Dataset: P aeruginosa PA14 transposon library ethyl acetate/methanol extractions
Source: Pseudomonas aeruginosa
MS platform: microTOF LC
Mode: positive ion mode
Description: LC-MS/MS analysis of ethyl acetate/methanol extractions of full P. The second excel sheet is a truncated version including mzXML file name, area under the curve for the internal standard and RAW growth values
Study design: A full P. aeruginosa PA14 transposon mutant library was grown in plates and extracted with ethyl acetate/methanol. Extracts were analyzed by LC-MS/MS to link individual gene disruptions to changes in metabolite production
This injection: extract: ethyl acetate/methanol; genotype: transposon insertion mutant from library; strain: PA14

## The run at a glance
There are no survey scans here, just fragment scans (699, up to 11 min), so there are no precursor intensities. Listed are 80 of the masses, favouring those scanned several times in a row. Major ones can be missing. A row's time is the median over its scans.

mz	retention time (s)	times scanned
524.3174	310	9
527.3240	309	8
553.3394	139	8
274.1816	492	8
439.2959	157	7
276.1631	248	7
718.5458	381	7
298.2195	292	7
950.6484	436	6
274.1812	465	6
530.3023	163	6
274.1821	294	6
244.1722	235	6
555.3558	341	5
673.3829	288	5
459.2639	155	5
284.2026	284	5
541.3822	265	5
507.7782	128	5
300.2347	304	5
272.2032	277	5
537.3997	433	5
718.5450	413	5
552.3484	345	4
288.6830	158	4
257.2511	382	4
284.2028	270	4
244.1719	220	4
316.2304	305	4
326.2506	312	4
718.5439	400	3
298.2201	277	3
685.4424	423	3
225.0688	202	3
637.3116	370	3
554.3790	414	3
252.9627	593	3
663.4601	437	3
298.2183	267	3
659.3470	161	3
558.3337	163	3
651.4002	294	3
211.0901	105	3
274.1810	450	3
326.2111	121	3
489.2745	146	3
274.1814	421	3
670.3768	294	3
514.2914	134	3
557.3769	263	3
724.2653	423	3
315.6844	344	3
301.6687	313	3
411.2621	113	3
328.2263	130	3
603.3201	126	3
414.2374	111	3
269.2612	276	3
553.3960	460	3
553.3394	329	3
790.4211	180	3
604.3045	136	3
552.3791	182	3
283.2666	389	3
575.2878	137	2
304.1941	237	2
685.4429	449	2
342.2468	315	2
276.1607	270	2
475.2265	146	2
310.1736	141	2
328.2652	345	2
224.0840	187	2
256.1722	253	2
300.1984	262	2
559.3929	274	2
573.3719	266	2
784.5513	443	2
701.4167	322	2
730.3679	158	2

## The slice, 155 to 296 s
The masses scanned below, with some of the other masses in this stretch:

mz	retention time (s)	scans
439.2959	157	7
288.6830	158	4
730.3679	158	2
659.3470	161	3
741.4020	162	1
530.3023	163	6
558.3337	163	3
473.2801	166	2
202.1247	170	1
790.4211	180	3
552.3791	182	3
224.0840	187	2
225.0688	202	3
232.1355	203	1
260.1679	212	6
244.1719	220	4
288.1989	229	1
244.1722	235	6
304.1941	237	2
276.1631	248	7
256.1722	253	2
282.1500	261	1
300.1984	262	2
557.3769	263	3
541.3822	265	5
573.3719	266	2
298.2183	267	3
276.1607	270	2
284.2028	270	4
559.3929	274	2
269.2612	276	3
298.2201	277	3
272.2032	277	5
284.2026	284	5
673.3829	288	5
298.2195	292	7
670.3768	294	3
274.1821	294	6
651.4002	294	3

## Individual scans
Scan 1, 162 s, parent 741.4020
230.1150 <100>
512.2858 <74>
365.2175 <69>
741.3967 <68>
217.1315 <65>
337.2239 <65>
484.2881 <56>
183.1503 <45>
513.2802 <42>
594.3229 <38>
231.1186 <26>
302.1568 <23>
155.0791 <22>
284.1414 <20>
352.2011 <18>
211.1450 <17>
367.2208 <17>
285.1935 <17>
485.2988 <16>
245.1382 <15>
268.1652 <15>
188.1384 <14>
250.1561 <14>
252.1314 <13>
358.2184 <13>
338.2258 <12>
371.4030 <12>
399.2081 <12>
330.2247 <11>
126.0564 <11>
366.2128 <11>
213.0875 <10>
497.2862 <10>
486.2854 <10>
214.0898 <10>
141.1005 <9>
[M+H]+ of C36H52N8O9; a weak lead is CCC(C)C(NC(=O)C1CCCN1C(=O)CNC(=O)C1CCCN1C(=O)C(N)Cc1ccccc1)C(=O)N1CCCC1C(=O)NC(CC(N)=O)C(=O)O or something close to it. Estimated probability 0.61.
Peak formulas, by exact mass: 741.3967 C36H53N8O9+ precursor | 268.1652 C13H22N3O3+ | 211.1450 C11H19N2O2+ | 188.1384 C8H18N3O2+ | 183.1503 C10H19N2O+ | 126.0564 C6H8NO2+

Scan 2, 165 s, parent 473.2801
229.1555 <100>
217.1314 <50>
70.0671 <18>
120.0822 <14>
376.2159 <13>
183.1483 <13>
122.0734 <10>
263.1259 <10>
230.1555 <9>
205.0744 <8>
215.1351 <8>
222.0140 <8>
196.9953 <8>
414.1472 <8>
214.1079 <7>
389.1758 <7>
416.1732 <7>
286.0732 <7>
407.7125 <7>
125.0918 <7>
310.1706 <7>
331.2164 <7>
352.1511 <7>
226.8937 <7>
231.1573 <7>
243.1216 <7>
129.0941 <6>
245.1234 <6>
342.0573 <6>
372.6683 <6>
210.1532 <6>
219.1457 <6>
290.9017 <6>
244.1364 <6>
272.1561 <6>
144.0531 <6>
Ion C25H37N4O5+, likely [M+H]+ of C25H36N4O5; structure open. This scan alone may not settle the call. Estimated probability 0.85.
Peak formulas, by exact mass: 286.0732 C15H12NO5+ | 263.1259 C15H19O4+ | 245.1234 C9H17N4O4+ | 230.1555 C15H20NO+ | 229.1555 C11H21N2O3+ | 219.1457 C8H19N4O3+ | 214.1079 C10H16NO4+ | 183.1483 C10H19N2O+ | 120.0822 C8H10N+
Chance of each structure for C25H36N4O5 [M+H]+: CCC(C)C(NC(=O)C1CCCN1C(=O)C(Cc1ccccc1)NC(=O)C1CCCN1)C(=O)O (in silico) 0.15 | CC(C)CC(NC(=O)C1CCCN1C(=O)C(Cc1ccccc1)NC(=O)C1CCCN1)C(=O)O (in silico) 0.03 | not listed 0.82

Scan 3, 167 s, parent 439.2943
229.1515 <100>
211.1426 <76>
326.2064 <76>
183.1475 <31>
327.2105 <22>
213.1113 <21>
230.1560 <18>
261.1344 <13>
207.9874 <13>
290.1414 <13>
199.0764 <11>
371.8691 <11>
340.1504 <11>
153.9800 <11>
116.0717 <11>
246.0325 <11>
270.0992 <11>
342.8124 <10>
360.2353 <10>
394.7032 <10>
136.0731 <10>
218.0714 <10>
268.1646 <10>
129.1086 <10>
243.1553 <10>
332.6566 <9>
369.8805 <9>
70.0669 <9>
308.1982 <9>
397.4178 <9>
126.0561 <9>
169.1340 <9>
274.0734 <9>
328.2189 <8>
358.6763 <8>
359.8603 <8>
Ion C22H39N4O5+, likely [M+H]+ of C22H38N4O5; structure open. This scan alone may not settle the call. Estimated probability 0.88.
Peak formulas, by exact mass: 326.2064 C16H28N3O4+ | 268.1646 C13H22N3O3+ | 218.0714 C14H8N3+ | 211.1426 C11H19N2O2+ | 199.0764 C13H11O2+ | 183.1475 C10H19N2O+ | 169.1340 C9H17N2O+ | 126.0561 C6H8NO2+ | 116.0717 C5H10NO2+ | 70.0669 C4H8N+

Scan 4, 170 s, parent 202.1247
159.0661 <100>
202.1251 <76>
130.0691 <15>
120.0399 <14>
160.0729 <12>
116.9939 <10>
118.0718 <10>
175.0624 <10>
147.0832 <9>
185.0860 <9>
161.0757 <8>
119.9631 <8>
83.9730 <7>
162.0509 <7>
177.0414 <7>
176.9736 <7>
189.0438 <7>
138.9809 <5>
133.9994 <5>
Ion C13H16NO+, likely [M+H]+ of C13H15NO; structure open. This scan alone may not settle the call. Estimated probability 0.71.
Chance of each structure for C13H15NO [M+H]+: 2-butyl-1H-quinolin-4-one, CCCCc1cc(=O)c2ccccc2[nH]1 0.46 | not listed 0.54

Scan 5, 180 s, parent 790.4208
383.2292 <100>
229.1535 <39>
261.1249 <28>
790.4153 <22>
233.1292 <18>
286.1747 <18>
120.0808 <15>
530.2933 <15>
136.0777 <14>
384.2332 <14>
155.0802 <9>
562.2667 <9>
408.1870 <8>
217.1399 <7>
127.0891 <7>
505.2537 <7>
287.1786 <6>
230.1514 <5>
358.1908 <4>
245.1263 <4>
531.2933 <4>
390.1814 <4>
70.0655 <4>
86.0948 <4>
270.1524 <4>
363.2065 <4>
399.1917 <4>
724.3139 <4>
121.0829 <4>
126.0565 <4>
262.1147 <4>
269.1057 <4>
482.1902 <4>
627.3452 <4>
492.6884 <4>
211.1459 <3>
[M+H]+ of C41H55N7O9; a weak lead is CCC(C)C(NC(=O)C1CCCN1C(=O)CNC(=O)C1CCCN1C(=O)C(Cc1ccccc1)NC(=O)C1CCCN1C(=O)C(N)Cc1ccc(O)cc1)C(=O)O or something close to it. Estimated probability 0.70.
Peak formulas, by exact mass: 790.4153 C41H56N7O9+ precursor | 233.1292 C13H17N2O2+ | 229.1535 C11H21N2O3+ | 217.1399 C7H17N6O2+ | 120.0808 C8H10N+ | 86.0948 C5H12N+ | 70.0655 C4H8N+

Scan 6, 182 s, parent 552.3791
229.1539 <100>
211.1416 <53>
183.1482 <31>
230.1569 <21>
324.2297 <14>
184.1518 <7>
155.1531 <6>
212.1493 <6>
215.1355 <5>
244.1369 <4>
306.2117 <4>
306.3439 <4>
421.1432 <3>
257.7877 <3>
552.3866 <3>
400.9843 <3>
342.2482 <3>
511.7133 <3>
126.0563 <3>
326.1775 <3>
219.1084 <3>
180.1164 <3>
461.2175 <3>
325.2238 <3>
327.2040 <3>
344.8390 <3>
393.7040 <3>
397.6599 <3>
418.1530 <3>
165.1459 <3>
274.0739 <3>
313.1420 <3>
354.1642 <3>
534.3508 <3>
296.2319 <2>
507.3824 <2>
Ion C28H50N5O6+, likely [M+H]+ of C28H49N5O6; structure open. Estimated probability 0.77.
Peak formulas, by exact mass: 324.2297 C17H30N3O3+ | 229.1539 C11H21N2O3+ | 212.1493 C9H18N5O+ | 183.1482 C10H19N2O+ | 155.1531 C9H19N2+
Chance of each structure for C28H49N5O6 [M+H]+: CC(C)CC(N)C(=O)N1CCCC1C(=O)NC(CC(C)C)C(=O)N1CCCC1C(=O)NC(CC(C)C)C(=O)O 0.15 | CCC(C)C(N)C(=O)N1CCCC1C(=O)NC(C(=O)N1CCCC1C(=O)NC(C(=O)O)C(C)CC)C(C)CC (in silico) 0.03 | not listed 0.82

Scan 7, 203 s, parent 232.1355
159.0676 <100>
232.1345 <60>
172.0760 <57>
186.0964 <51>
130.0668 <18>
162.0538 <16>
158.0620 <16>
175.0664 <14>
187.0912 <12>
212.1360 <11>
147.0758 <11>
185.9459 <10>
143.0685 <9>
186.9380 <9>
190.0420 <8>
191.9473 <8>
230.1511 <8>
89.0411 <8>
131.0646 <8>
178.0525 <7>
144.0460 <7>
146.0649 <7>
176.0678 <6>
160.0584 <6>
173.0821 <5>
Ion C14H18NO2+, likely [M+H]+ of C14H17NO2; structure open. Estimated probability 0.85.
Peak formulas, by exact mass: 232.1345 C14H18NO2+ precursor | 172.0760 C11H10NO+ (C3H8O lost) | 162.0538 C9H8NO2+ (C5H10 lost) | 144.0460 C9H6NO+ (C5H12O lost) | 130.0668 C9H8N+

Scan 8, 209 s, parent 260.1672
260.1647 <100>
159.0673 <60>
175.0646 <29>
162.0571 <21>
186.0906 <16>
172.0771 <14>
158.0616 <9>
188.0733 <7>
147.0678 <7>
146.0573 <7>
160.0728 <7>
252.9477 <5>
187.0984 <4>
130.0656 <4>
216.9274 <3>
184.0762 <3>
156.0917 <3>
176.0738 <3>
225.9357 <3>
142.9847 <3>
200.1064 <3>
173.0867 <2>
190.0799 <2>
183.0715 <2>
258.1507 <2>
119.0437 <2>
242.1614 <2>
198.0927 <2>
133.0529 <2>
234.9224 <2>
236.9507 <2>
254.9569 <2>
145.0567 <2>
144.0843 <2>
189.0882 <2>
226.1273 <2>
Probably not a sample metabolite as such: calcium adduct ion, CaC15H26N+. Estimated probability 0.70.

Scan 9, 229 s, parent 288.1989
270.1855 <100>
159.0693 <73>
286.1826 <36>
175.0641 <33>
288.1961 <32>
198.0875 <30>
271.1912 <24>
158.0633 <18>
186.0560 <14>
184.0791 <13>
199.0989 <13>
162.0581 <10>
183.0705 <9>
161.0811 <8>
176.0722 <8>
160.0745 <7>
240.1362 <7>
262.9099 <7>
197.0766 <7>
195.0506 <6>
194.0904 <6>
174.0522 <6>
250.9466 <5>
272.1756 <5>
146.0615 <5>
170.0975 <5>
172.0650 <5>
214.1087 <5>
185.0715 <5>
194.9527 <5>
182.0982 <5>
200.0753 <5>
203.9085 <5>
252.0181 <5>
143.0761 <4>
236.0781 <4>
Best ion formula, uncertain: C18H26NO2+. This scan alone may not settle the call. Estimated probability 0.68.
Peak formulas, by exact mass: 288.1961 C18H26NO2+ precursor | 270.1855 C18H24NO+ (H2O lost) | 240.1362 C16H18NO+ | 176.0722 C10H10NO2+ | 170.0975 C12H12N+ | 146.0615 C9H8NO+

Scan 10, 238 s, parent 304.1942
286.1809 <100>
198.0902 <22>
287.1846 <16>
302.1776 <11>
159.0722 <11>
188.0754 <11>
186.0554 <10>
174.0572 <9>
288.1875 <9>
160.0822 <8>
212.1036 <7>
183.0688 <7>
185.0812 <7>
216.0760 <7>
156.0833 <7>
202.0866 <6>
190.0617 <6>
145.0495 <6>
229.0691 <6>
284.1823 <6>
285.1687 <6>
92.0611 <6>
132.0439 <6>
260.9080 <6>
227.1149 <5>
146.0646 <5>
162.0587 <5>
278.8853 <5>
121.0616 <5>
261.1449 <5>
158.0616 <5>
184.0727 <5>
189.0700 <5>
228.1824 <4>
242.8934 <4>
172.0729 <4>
Best ion formula, uncertain: C18H26NO3+. This scan alone may not settle the call. Estimated probability 0.89.
Peak formulas, by exact mass: 286.1809 C18H24NO2+ (H2O lost) | 202.0866 C12H12NO2+ | 158.0616 C10H8NO+ | 132.0439 C8H6NO+

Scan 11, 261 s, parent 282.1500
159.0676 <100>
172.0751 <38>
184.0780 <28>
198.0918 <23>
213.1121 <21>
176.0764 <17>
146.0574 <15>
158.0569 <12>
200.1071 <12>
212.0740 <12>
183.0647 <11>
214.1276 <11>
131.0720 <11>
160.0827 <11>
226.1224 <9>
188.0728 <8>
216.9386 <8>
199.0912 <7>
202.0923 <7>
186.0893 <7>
Best ion formula, uncertain: C18H20NO2+. This scan alone may not settle the call. Estimated probability 0.84.
Peak formulas, by exact mass: 226.1224 C15H16NO+ (C3H4O lost) | 200.1071 C13H14NO+ (C5H6O lost) | 198.0918 C13H12NO+ (C5H8O lost) | 186.0893 C12H12NO+ (C6H8O lost) | 172.0751 C11H10NO+

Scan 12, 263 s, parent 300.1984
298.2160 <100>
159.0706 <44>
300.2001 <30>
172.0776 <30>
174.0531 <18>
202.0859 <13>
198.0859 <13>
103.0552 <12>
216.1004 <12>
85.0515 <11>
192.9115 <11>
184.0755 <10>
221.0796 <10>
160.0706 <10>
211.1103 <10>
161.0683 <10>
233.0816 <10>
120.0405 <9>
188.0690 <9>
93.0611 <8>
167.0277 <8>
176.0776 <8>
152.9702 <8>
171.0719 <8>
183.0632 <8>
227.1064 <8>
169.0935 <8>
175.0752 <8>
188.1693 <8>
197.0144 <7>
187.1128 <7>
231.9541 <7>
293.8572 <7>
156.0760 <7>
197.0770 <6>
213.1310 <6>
Ion formula C19H26NO2+; adduct and structure open. This scan alone may not settle the call. Much of the strong signal is not assigned to this ion.

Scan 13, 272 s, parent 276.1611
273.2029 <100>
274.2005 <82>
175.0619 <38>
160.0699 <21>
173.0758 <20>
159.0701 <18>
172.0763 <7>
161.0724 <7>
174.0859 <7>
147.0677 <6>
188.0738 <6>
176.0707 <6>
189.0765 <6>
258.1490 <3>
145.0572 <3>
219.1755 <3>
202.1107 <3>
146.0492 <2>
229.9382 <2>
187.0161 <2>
Best ion formula, uncertain: C16H22NO3+. Much of the strong signal is not assigned to this ion.

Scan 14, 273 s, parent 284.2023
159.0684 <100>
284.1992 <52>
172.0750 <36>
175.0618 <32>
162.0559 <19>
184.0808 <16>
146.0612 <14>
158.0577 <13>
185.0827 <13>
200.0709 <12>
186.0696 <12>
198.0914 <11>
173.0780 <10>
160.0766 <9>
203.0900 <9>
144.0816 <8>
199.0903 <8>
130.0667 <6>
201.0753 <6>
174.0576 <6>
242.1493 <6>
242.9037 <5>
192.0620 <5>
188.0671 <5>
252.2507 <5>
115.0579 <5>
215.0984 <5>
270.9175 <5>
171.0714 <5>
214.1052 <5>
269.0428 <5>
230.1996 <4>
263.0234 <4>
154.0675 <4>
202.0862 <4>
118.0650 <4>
Ion C19H26NO+, likely [M+H]+ of C19H25NO; structure open. Estimated probability 0.76.
Peak formulas, by exact mass: 284.1992 C19H26NO+ precursor | 198.0914 C13H12NO+ (C6H14 lost) | 172.0750 C11H10NO+ | 160.0766 C10H10NO+ | 146.0612 C9H8NO+ | 144.0816 C10H10N+ | 130.0667 C9H8N+
Chance of each structure for C19H25NO [M+H]+: 3-methyl-2-[(E)-non-2-enyl]-1H-quinolin-4-one, CCCCCCC=CCc1[nH]c2ccccc2c(=O)c1C 0.07 | 3-methyl-2-[(E)-non-1-enyl]-1H-quinolin-4-one, CCCCCCCC=Cc1[nH]c2ccccc2c(=O)c1C 0.03 | not listed 0.90

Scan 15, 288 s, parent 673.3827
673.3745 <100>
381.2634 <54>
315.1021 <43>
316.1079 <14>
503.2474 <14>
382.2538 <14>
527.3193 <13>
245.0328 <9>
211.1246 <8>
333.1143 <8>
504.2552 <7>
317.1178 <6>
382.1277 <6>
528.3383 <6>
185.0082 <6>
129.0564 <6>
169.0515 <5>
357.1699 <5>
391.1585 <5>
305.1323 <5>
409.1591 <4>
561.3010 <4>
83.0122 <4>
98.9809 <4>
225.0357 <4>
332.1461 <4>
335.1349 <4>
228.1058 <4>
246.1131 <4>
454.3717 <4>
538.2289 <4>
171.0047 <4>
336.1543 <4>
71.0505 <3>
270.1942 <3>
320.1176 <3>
Best ion formula, uncertain: C32H58NaO13+. This scan alone may not settle the call. Estimated probability 0.79.
Peak formulas, by exact mass: 673.3745 C32H58NaO13+ precursor | 527.3193 C26H48NaO9+ | 185.0082 C7H5O6+ | 169.0515 C8H9O4+ | 129.0564 C6H9O3+ | 71.0505 C4H7O+
Chance of each structure for C32H58O13 [M+Na]+: Rha-Rha-C10-C10, CCCCCCCC(CC(=O)O)OC(=O)CC(CCCCCCC)OC1OC(C)C(O)C(O)C1OC1OC(C)C(O)C(O)C1O 0.27 | CCCCCCCC(CC(=O)O)OC(=O)CC(CCCCCCC)OC1OC(C)C(O)C(OC2OC(C)C(O)C(O)C2O)C1O 0.10 | CCCCCC(C)C(CC(=O)O)OC(=O)CC(OC1OC(C)C(O)C(O)C1OC1OC(C)C(O)C(O)C1O)C(C)CCCCC 0.07 | not listed 0.56

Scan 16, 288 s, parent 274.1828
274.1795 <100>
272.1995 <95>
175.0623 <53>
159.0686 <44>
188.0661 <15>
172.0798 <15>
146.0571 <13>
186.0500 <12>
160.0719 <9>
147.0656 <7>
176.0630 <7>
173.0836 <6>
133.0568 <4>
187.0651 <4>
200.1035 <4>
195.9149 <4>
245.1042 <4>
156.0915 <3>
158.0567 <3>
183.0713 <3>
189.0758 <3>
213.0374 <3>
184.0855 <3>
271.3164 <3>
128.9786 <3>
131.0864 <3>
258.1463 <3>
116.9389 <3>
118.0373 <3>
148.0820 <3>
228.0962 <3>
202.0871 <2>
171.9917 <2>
Best ion formula, uncertain: C17H24NO2+. This scan alone may not settle the call.

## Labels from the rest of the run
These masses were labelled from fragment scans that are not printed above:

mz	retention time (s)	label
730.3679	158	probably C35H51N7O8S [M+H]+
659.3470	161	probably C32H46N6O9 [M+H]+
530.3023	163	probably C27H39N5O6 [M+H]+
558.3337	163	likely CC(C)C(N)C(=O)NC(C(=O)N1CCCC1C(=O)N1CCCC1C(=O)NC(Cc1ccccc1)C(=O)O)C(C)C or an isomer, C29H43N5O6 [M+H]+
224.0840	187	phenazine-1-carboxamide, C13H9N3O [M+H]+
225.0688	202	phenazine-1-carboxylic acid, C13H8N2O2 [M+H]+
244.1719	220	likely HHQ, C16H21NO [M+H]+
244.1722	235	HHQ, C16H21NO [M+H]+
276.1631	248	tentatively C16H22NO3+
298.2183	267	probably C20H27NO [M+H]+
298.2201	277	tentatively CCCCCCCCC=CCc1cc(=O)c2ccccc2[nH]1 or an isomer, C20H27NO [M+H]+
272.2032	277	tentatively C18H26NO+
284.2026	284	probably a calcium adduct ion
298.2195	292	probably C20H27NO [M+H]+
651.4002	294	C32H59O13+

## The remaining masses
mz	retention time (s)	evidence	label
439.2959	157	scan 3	probably C22H38N4O5 [M+H]+
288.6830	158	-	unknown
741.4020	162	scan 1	tentatively CCC(C)C(NC(=O)C1CCCN1C(=O)CNC(=O)C1CCCN1C(=O)C(N)Cc1ccccc1)C(=O)N1CCCC1C(=O)NC(CC(N)=O)C(=O)O or an isomer, C36H52N8O9 [M+H]+
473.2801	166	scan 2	probably C25H36N4O5 [M+H]+
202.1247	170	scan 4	probably C13H15NO [M+H]+
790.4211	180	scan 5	tentatively CCC(C)C(NC(=O)C1CCCN1C(=O)CNC(=O)C1CCCN1C(=O)C(Cc1ccccc1)NC(=O)C1CCCN1C(=O)C(N)Cc1ccc(O)cc1)C(=O)O or an isomer, C41H55N7O9 [M+H]+
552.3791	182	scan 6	probably C28H49N5O6 [M+H]+
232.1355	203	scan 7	probably C14H17NO2 [M+H]+
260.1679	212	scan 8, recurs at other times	probably a calcium adduct ion (perhaps background, or a peak's tail)
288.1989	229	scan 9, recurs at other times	tentatively C18H26NO2+ (perhaps background, or a peak's tail)
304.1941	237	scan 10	tentatively C18H26NO3+
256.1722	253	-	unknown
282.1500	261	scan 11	tentatively C18H20NO2+
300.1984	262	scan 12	probably C19H26NO2+ (the spectrum may be mixed)
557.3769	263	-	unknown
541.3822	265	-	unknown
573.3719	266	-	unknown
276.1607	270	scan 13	tentatively C16H22NO3+ (the spectrum may be mixed)
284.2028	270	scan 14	probably C19H25NO [M+H]+
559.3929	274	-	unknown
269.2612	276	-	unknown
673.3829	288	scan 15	tentatively C32H58NaO13+
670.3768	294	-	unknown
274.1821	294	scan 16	tentatively C17H24NO2+